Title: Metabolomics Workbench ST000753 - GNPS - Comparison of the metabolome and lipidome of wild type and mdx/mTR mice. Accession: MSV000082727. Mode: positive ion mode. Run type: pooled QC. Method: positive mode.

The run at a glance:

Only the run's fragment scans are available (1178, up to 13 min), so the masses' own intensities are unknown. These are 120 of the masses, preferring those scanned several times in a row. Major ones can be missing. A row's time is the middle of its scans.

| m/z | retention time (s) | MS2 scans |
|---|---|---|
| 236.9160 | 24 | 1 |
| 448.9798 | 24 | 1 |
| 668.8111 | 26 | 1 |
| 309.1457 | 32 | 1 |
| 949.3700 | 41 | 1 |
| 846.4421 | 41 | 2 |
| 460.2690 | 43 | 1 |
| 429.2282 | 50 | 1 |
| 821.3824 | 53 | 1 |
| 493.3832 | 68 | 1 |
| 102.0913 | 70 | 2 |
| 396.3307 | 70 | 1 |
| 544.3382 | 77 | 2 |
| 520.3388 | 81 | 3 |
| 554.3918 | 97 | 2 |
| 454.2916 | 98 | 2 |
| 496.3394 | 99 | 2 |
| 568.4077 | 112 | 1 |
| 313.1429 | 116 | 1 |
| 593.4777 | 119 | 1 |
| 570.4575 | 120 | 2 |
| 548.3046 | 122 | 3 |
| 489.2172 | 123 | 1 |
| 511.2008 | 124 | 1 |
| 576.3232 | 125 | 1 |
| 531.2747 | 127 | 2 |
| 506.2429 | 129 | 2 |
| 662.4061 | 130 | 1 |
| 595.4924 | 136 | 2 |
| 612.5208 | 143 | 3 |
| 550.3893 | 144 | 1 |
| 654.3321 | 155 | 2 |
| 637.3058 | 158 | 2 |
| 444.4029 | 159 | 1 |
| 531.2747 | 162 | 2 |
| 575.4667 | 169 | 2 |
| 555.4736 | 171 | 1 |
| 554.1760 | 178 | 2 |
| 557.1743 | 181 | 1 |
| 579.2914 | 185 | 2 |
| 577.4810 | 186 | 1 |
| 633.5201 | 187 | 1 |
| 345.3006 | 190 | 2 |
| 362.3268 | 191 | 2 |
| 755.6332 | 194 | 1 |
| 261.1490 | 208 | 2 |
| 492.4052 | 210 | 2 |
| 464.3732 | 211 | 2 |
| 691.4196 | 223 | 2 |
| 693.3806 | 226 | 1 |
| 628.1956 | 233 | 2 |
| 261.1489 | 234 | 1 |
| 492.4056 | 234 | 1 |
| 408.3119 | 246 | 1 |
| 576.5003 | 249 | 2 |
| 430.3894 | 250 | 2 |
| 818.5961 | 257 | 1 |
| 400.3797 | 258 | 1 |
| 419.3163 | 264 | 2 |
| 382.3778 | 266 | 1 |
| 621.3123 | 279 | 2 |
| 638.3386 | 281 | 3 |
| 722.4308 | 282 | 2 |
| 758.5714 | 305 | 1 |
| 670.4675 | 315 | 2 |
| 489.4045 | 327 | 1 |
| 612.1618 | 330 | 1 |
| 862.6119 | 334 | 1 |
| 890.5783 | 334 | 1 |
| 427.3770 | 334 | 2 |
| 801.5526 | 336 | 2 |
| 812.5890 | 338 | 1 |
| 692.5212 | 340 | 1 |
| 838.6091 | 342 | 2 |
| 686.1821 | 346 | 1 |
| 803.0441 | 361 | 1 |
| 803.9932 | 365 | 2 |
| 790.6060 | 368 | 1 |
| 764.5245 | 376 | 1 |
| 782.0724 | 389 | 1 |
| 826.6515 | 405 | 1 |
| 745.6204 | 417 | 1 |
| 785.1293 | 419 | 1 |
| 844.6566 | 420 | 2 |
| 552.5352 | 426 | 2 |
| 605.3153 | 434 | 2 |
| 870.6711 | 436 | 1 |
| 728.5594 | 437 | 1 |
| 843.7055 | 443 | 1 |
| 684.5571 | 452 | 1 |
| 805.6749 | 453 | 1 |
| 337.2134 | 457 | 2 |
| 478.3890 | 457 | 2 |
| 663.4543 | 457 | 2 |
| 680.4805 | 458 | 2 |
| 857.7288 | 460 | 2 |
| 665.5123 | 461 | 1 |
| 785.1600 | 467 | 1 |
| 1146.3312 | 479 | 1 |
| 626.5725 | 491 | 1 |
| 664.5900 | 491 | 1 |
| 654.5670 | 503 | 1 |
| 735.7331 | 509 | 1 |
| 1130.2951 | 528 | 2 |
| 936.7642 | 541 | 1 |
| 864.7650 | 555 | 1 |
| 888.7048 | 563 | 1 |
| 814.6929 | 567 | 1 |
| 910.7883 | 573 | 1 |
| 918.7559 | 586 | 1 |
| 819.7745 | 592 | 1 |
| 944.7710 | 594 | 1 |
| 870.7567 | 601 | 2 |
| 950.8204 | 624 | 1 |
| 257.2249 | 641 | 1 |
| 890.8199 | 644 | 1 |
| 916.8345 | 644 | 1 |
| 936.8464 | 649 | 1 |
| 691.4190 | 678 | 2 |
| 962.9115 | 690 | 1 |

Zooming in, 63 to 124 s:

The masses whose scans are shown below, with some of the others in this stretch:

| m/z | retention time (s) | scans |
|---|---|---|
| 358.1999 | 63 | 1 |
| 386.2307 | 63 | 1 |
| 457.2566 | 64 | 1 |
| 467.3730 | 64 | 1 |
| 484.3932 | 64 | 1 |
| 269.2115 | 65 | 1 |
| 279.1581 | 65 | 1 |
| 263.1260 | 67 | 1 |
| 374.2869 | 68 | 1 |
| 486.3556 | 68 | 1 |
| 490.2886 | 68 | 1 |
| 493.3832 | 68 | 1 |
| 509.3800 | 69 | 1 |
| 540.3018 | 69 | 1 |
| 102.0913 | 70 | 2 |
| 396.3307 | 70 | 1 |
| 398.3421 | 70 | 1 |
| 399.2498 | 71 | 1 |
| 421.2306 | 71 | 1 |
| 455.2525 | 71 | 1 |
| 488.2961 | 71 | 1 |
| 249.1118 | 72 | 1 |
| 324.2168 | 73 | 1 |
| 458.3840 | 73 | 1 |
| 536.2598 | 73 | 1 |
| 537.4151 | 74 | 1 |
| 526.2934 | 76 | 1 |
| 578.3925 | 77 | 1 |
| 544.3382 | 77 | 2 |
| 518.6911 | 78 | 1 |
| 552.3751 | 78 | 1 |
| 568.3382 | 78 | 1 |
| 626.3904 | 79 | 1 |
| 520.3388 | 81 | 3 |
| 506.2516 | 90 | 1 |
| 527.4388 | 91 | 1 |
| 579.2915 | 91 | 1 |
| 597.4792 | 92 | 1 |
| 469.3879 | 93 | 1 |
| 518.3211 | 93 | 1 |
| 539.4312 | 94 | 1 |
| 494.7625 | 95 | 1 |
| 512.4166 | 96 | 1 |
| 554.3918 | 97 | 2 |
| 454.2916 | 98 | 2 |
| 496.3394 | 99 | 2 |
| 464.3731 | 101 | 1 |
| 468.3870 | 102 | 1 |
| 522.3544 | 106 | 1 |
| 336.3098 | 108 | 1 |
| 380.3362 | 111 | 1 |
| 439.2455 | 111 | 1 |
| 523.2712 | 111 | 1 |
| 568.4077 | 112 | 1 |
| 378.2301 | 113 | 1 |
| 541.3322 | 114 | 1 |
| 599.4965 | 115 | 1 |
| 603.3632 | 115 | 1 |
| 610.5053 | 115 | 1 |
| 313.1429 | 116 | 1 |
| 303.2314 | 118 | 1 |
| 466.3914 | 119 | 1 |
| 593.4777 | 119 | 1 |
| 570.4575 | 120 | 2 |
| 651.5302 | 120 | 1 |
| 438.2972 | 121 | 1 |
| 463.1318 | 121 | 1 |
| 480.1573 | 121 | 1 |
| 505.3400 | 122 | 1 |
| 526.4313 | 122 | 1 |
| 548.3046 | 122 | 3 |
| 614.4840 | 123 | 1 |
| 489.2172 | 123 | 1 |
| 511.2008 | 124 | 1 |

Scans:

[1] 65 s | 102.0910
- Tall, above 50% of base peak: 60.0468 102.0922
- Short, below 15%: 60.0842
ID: Tentative composition C5H12NO+.

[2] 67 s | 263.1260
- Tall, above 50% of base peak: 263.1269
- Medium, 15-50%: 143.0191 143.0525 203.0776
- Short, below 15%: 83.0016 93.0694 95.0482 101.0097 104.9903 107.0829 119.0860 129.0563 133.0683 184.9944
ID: Tentative composition C15H19O4+. The call may need more than this one scan.

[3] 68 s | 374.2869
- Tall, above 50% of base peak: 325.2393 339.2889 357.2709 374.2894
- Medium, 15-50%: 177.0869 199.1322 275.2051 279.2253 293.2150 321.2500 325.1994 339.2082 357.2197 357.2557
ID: No confident match or formula.

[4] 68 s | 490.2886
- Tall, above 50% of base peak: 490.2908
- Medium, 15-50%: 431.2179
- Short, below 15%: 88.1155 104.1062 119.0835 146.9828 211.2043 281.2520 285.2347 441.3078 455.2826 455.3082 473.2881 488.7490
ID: Likely the lipid LPC 14:0 (C22H46NO7P, [M+Na]+). (p = 0.90).
Peaks:
  104.1062 C5H14NO+
  211.2043 C14H27O+
  431.2179 C19H37NaO7P+ (loss of C3H9N)
  490.2908 precursor

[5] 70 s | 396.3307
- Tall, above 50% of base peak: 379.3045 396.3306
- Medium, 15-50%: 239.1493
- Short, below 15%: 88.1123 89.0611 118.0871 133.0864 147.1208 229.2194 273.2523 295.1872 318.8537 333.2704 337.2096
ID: Losses from the precursor: NH3 to 379.3045. By mass alone: 133.0864 C6H13O3+, 118.0871 C5H12NO2+.

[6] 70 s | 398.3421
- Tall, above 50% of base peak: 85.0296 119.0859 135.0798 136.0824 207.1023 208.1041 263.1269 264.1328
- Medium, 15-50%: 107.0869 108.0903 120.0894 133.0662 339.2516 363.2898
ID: Tentative composition C27H44NO+.

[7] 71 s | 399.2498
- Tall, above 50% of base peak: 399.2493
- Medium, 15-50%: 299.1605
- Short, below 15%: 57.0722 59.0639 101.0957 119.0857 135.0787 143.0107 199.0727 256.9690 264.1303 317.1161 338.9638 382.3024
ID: [M+H]+ of C18H39O7P, probably Tri(butoxyethyl)phosphate, CCCCOCCOP(=O)(OCCOCCCC)OCCOCCCC. (p = 0.87).
Chance of each structure for C18H39O7P [M+H]+:
  0.87 Tri(butoxyethyl)phosphate, CCCCOCCOP(=O)(OCCOCCCC)OCCOCCCC
  0.03 tris[2-(2-methylpropoxy)ethyl] phosphate, CC(C)COCCOP(=O)(OCCOCC(C)C)OCCOCC(C)C
  0.10 none of these
Peaks:
  101.0957 C6H13O+ (piece *CCOCCCC)
  119.0857 C9H11+
  143.0107 C2H8O5P+
  199.0727 C6H16O5P+
  299.1605 C12H28O6P+ (piece *OP(=O)(OCCOCCCC)OCCOCCCC)
  399.2493 precursor

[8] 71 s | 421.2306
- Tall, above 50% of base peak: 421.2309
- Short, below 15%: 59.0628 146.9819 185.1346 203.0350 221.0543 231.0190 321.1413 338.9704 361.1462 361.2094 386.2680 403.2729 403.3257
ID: Comes out with scan 7, and together they fit one molecule, C18H39O7P, as [M+H]+ there and [M+Na]+ here. Tentatively Tri(butoxyethyl)phosphate, CCCCOCCOP(=O)(OCCOCCCC)OCCOCCCC (C18H39O7P, [M+Na]+).

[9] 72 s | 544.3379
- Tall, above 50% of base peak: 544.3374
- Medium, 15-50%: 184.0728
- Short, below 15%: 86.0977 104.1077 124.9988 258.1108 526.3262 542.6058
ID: Fragments are those of a lysophosphatidylcholine. Mass fits LPC 20:4, C28H50NO7P, as [M+H]+. Double-bond position and branching are not determined.
Peaks:
  104.1077 C5H14NO+
  184.0728 C5H15NO4P+
  526.3262 C28H49NO6P+ (loss of H2O)
  544.3374 precursor

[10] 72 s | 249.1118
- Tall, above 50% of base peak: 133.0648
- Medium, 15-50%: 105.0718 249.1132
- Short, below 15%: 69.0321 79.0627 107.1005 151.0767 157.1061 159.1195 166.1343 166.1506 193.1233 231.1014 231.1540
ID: Tentative composition C14H17O4+. The call may need more than this one scan. (p = 0.70).
Peaks:
  133.0648 C9H9O+
  231.1014 C14H15O3+ (loss of H2O)
  249.1132 precursor

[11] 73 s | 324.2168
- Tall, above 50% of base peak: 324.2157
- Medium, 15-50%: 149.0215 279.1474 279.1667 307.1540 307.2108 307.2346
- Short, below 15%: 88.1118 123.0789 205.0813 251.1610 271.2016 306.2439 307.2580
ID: By mass alone: 88.1118 C5H14N+.

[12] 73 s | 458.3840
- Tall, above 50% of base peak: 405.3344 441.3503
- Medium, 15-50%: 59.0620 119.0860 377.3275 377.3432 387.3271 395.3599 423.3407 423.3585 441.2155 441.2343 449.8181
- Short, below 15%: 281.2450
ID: By mass alone: 119.0860 C9H11+.

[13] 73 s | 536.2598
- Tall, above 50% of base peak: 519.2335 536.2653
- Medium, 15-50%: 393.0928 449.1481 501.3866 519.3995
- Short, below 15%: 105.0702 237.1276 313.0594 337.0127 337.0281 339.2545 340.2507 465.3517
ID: Losses from the precursor: NH3 to 519.2335. By mass alone: 105.0702 C8H9+.

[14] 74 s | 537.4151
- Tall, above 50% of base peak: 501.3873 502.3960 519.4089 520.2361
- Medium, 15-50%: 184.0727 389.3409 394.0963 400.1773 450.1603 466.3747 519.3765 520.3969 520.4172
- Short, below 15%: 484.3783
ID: Tentative composition C32H57O6+.

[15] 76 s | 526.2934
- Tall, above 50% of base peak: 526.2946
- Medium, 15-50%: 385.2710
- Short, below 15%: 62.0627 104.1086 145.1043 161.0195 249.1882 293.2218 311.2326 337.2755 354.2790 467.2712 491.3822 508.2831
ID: Fragments are those of a lysophosphatidylethanolamine. Mass fits LPE 22:6, C27H44NO7P, as [M+H]+. Double-bond position and branching are not determined.
Peaks:
  354.2790 C24H36NO+
  508.2831 C27H43NO6P+ (loss of H2O)
  526.2946 precursor

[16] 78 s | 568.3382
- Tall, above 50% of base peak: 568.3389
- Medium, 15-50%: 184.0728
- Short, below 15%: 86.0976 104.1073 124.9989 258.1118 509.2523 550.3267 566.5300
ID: Lipid: LPC 22:6 (C30H50NO7P, [M+H]+).
Peaks:
  104.1073 C5H14NO+
  184.0728 C5H15NO4P+
  550.3267 C30H49NO6P+ (loss of H2O)
  568.3389 precursor

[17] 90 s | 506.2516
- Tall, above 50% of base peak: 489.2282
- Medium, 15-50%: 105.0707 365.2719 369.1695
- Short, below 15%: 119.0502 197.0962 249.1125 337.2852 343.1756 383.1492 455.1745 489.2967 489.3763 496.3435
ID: Tentative composition C30H36NO6+. (p = 0.57).
Peaks:
  105.0707 C8H9+
  249.1125 C14H17O4+
  369.1695 C22H25O5+
  383.1492 C22H23O6+
  489.2282 C30H33O6+ (loss of NH3)

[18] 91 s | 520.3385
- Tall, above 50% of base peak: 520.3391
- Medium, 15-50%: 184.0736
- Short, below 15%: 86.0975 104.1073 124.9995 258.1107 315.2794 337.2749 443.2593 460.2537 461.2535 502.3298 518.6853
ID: Level 3: LPC 18:2 | C26H50NO7P | [M+H]+. Double-bond position and branching are not determined.
Peaks:
  104.1073 C5H14NO+
  184.0736 C5H15NO4P+
  502.3298 C26H49NO6P+ (loss of H2O)
  520.3391 precursor

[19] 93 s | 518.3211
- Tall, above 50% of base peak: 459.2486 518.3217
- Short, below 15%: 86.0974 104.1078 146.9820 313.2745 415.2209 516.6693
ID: C24H50NO7P, seen as [M+Na]+: LPC 16:0. Branching and the place of the chain on the backbone are not determined.
Peaks:
  86.0974 C5H12N+
  104.1078 C5H14NO+
  146.9820 C2H5NaO4P+
  313.2745 C19H37O3+
  459.2486 C21H41NaO7P+ (loss of C3H9N)
  518.3217 precursor

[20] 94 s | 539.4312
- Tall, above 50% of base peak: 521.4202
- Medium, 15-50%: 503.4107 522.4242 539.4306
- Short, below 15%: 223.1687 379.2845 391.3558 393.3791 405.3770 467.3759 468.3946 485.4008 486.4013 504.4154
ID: Ion C32H59O6+, likely [M+H]+ of C32H58O6; structure open. (p = 0.71).
Chance of each structure for C32H58O6 [M+H]+:
  0.11 13,20-dioxodotriacontanedioic acid, O=C(O)CCCCCCCCCCCC(=O)CCCCCCC(=O)CCCCCCCCCCCC(=O)O
  0.89 none of these
Peaks:
  379.2845 C23H39O4+
  391.3558 C26H47O2+
  467.3759 C28H51O5+ (loss of C4H8O)
  485.4008 C32H53O3+ (loss of 3 H2O)
  503.4107 C32H55O4+ (loss of 2 H2O)
  521.4202 C32H57O5+ (loss of H2O)
  539.4306 precursor

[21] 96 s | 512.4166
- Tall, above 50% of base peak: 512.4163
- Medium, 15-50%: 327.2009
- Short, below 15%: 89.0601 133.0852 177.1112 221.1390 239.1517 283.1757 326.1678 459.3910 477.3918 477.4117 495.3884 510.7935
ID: Ion C26H58NO8+, likely [M+NH4]+ of C26H54O8; structure open. (p = 0.97). Likely class: Organooxygen compounds.
Chance of each structure for C26H54O8 [M+NH4]+:
  0.18 Dodecylheptaglycol, CCCCCCCCCCCCOCCOCCOCCOCCOCCOCCOCCO
  0.07 CCCCCCCCCCC(C)OCCOCCOCCOCCOCCOCCOCCO (in silico)
  0.06 CCCCCCCC(CCCC)OCCOCCOCCOCCOCCOCCOCCO
  0.69 none of these
Peaks:
  89.0601 C4H9O2+
  133.0852 C6H13O3+
  177.1112 C8H17O4+
  327.2009 C14H31O8+
  495.3884 C26H55O8+ (loss of NH3)
  512.4163 precursor

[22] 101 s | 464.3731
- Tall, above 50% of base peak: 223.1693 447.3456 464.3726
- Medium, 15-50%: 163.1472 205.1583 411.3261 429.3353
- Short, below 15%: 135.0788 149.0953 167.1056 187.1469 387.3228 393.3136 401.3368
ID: Tentative composition C28H50NO4+. (p = 0.81).
Peaks:
  149.0953 C10H13O+
  163.1472 C12H19+
  167.1056 C10H15O2+
  187.1469 C14H19+
  205.1583 C14H21O+
  223.1693 C14H23O2+
  387.3228 C26H43O2+ (loss of C2H7NO2)
  393.3136 C28H41O+
  411.3261 C28H43O2+ (loss of 2 H2O + NH3)
  429.3353 C28H45O3+ (loss of H2O + NH3)
  447.3456 C28H47O4+ (loss of NH3)
  464.3726 precursor

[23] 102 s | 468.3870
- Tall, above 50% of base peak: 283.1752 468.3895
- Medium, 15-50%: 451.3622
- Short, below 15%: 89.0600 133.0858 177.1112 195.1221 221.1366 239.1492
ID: Ion C24H54NO7+, likely [M+NH4]+ of C24H50O7; structure open. (p = 0.98).
Chance of each structure for C24H50O7 [M+NH4]+:
  0.45 Hexaethylene glycol monododecyl ether, CCCCCCCCCCCCOCCOCCOCCOCCOCCOCCO
  0.04 CCCCCCCCCCC(C)OCCOCCOCCOCCOCCOCCO (in silico)
  0.03 CCCCCCCC(CCCC)OCCOCCOCCOCCOCCOCCO
  0.48 none of these
Peaks:
  283.1752 C12H27O7+
  451.3622 C24H51O7+ (loss of NH3)
  468.3895 precursor

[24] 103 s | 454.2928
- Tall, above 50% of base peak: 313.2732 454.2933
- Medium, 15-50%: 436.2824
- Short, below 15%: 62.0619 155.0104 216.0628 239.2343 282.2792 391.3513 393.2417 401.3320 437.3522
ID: [M+H]+ of LPE 16:0, C21H44NO7P (rule-based lipid annotation).
Peaks:
  282.2792 C18H36NO+
  313.2732 C19H37O3+
  393.2417 C19H38O6P+ (loss of C2H7NO)
  436.2824 C21H43NO6P+ (loss of H2O)
  454.2933 precursor

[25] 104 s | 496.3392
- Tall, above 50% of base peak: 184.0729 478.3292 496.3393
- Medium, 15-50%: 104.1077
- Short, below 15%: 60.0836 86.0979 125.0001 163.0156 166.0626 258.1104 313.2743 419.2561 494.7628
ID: LPC 16:0, C24H50NO7P, [M+H]+; lysophosphatidylcholine by its class-specific fragments. The spectrum gives chain length, not branching or attachment site.
Peaks:
  104.1077 C5H14NO+
  125.0001 C2H6O4P+
  166.0626 C5H13NO3P+
  184.0729 C5H15NO4P+
  258.1104 C8H21NO6P+
  313.2743 C19H37O3+
  419.2561 C21H40O6P+
  478.3292 C24H49NO6P+ (loss of H2O)
  496.3393 precursor

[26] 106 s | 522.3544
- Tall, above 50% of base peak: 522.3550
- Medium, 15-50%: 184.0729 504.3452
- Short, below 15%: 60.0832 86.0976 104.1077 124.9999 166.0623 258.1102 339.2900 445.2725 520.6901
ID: Fragments are those of a lysophosphatidylcholine. Mass fits LPC 18:1, C26H52NO7P, as [M+H]+. The chain is known only by its carbons and double bonds.
Peaks:
  104.1077 C5H14NO+
  124.9999 C2H6O4P+
  184.0729 C5H15NO4P+
  258.1102 C8H21NO6P+
  339.2900 C21H39O3+
  445.2725 C23H42O6P+
  504.3452 C26H51NO6P+ (loss of H2O)
  522.3550 precursor

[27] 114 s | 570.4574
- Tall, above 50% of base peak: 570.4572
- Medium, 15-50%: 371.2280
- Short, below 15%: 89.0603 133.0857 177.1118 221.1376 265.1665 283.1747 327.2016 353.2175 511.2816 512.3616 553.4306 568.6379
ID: Ion C29H64NO9+, likely [M+NH4]+ of C29H60O9; structure open. (p = 0.96).
Chance of each structure for C29H60O9 [M+NH4]+:
  0.23 CCCCCCCCCCCC(C)OCCOCCOCCOCCOCCOCCOCCOCCO
  0.06 CCCCCCCCCCCCCOCCOCCOCCOCCOCCOCCOCCOCCO
  0.03 CCCCCCC(CCCCCC)OCCOCCOCCOCCOCCOCCOCCOCCO (in silico)
  0.68 none of these
Peaks:
  89.0603 C4H9O2+
  133.0857 C6H13O3+
  177.1118 C8H17O4+
  371.2280 C16H35O9+
  553.4306 C29H61O9+ (loss of NH3)
  570.4572 precursor

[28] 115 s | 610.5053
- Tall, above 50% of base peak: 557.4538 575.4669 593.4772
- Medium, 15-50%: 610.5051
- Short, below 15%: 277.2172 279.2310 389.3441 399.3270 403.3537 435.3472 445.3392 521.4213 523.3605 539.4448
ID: Ion C36H68NO6+, likely [M+NH4]+ of C36H64O6; structure open. (p = 0.97).
Peaks:
  279.2310 C18H31O2+
  435.3472 C27H47O4+
  539.4448 C36H59O3+
  557.4538 C36H61O4+ (loss of 2 H2O + NH3)
  575.4669 C36H63O5+ (loss of H2O + NH3)
  593.4772 C36H65O6+ (loss of NH3)
  610.5051 precursor

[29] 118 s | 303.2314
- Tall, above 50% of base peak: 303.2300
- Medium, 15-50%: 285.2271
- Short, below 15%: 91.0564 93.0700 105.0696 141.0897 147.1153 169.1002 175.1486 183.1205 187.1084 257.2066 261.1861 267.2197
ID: Ion formula C20H31O2+; adduct and structure open.

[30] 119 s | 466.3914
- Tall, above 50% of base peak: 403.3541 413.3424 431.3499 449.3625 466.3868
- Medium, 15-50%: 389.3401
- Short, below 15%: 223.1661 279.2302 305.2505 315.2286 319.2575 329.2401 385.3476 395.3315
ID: A weak lead: FA 28:4;O2, C28H48O4, [M+NH4]+. (p = 0.59).
Peaks:
  279.2302 C18H31O2+
  389.3401 C26H45O2+ (loss of C2H7NO2)
  395.3315 C28H43O+
  403.3541 C27H47O2+ (loss of CH5NO2)
  413.3424 C28H45O2+ (loss of 2 H2O + NH3)
  431.3499 C28H47O3+ (loss of H2O + NH3)
  449.3625 C28H49O4+ (loss of NH3)
  466.3868 precursor

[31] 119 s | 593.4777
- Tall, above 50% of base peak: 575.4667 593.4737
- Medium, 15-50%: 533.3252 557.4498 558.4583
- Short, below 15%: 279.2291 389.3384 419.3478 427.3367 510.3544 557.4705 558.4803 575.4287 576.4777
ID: Appears at about the same time as scan 28, and the two masses fit one molecule, C36H64O6, as [M+NH4]+ there and [M+H]+ here. The ion is then C36H65O6+.

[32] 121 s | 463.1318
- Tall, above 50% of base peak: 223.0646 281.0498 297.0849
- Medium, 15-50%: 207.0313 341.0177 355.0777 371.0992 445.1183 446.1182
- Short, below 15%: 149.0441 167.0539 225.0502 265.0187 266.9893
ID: Likely siloxane background ion. (p = 0.95)

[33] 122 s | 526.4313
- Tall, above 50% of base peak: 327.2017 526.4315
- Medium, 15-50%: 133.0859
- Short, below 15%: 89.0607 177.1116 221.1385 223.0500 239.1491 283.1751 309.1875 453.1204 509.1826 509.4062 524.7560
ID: Ion C27H60NO8+, likely [M+NH4]+ of C27H56O8; structure open. (p = 0.92).
Peaks:
  283.1751 C12H27O7+
  327.2017 C14H31O8+
  509.4062 C27H57O8+ (loss of NH3)
  526.4315 precursor

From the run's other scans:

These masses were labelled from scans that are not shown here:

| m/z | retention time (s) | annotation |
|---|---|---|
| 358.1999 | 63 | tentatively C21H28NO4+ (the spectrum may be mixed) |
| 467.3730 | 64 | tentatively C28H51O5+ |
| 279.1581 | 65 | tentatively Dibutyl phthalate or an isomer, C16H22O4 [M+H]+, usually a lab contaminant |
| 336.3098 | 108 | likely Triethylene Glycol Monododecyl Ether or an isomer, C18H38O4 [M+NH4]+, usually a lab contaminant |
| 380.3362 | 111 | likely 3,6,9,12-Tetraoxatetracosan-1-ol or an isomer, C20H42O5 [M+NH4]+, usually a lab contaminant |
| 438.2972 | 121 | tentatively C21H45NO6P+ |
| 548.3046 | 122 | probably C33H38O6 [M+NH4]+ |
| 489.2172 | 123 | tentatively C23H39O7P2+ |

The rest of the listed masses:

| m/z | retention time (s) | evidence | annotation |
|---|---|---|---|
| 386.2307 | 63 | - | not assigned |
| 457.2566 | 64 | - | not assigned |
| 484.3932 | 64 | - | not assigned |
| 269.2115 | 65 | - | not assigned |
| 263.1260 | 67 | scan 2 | tentatively C15H19O4+ |
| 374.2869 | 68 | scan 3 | not assigned |
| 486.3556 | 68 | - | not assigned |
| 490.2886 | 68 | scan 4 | likely LPC 14:0, C22H46NO7P [M+Na]+ |
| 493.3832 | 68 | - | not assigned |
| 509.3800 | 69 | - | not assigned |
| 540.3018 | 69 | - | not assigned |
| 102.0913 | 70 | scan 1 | tentatively C5H12NO+ |
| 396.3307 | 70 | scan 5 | not assigned |
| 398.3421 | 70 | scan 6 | tentatively C27H44NO+ |
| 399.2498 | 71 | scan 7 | likely Tri(butoxyethyl)phosphate, C18H39O7P [M+H]+, usually a lab contaminant |
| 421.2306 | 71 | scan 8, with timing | probably [M+Na]+ of the molecule that gives 399.2498 (likely Tri(butoxyethyl)phosphate), usually a lab contaminant |
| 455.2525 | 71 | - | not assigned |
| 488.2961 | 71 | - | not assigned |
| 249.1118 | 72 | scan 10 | tentatively C14H17O4+ |
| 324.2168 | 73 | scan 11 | not assigned |
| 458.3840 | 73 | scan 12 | not assigned |
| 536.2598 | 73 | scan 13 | not assigned |
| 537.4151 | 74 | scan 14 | tentatively C32H57O6+ |
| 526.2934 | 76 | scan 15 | LPE 22:6, C27H44NO7P [M+H]+ |
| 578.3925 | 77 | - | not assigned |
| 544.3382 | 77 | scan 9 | LPC 20:4, C28H50NO7P [M+H]+ |
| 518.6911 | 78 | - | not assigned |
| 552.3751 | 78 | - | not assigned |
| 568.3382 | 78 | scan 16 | LPC 22:6, C30H50NO7P [M+H]+ |
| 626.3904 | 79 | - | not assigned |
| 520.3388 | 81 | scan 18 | LPC 18:2, C26H50NO7P [M+H]+ |
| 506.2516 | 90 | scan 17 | tentatively C30H36NO6+ |
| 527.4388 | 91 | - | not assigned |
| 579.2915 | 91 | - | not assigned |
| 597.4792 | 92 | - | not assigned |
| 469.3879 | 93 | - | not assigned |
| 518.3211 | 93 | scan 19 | putatively LPC 16:0, C24H50NO7P [M+Na]+ |
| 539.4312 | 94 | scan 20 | probably C32H58O6 [M+H]+ |
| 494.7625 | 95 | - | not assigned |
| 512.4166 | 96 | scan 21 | probably C26H54O8 [M+NH4]+, in a PEG-type series, so probably a contaminant |
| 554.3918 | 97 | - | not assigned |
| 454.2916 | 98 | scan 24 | LPE 16:0, C21H44NO7P [M+H]+ |
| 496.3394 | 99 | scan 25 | LPC 16:0, C24H50NO7P [M+H]+ |
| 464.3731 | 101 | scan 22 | tentatively C28H50NO4+ |
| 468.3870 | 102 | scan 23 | probably C24H50O7 [M+NH4]+, in a PEG-type series, so probably a contaminant |
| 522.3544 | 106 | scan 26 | LPC 18:1, C26H52NO7P [M+H]+ |
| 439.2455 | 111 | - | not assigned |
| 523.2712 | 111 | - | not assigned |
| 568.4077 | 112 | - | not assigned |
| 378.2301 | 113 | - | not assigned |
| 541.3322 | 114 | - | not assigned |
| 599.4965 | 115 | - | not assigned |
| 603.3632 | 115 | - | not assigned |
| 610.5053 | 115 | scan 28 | probably C36H64O6 [M+NH4]+ |
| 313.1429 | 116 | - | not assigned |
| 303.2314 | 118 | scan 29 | probably C20H31O2+ |
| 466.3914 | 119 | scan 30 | tentatively FA 28:4;O2, C28H48O4 [M+NH4]+ |
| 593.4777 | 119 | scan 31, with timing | probably [M+H]+ of the molecule that gives 610.5053 (C36H64O6) |
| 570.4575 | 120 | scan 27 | probably C29H60O9 [M+NH4]+, in a PEG-type series, so probably a contaminant |
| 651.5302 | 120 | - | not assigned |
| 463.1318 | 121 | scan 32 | probably a siloxane background ion |
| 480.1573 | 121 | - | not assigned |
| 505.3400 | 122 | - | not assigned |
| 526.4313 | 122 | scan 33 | probably C27H56O8 [M+NH4]+, in a PEG-type series, so probably a contaminant |
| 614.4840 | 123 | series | probably a PEG-type polymer or detergent, one of a series with steps of C2H4O |
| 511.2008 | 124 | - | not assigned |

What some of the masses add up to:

- At 71 s, 2 masses probably come from one molecule, likely Tri(butoxyethyl)phosphate (C18H39O7P), usually a lab contaminant: 399.2498 [M+H]+ and 421.2306 [M+Na]+.
- At 115 s, 2 masses probably come from one molecule, C36H64O6: 610.5053 [M+NH4]+ and 593.4777 [M+H]+.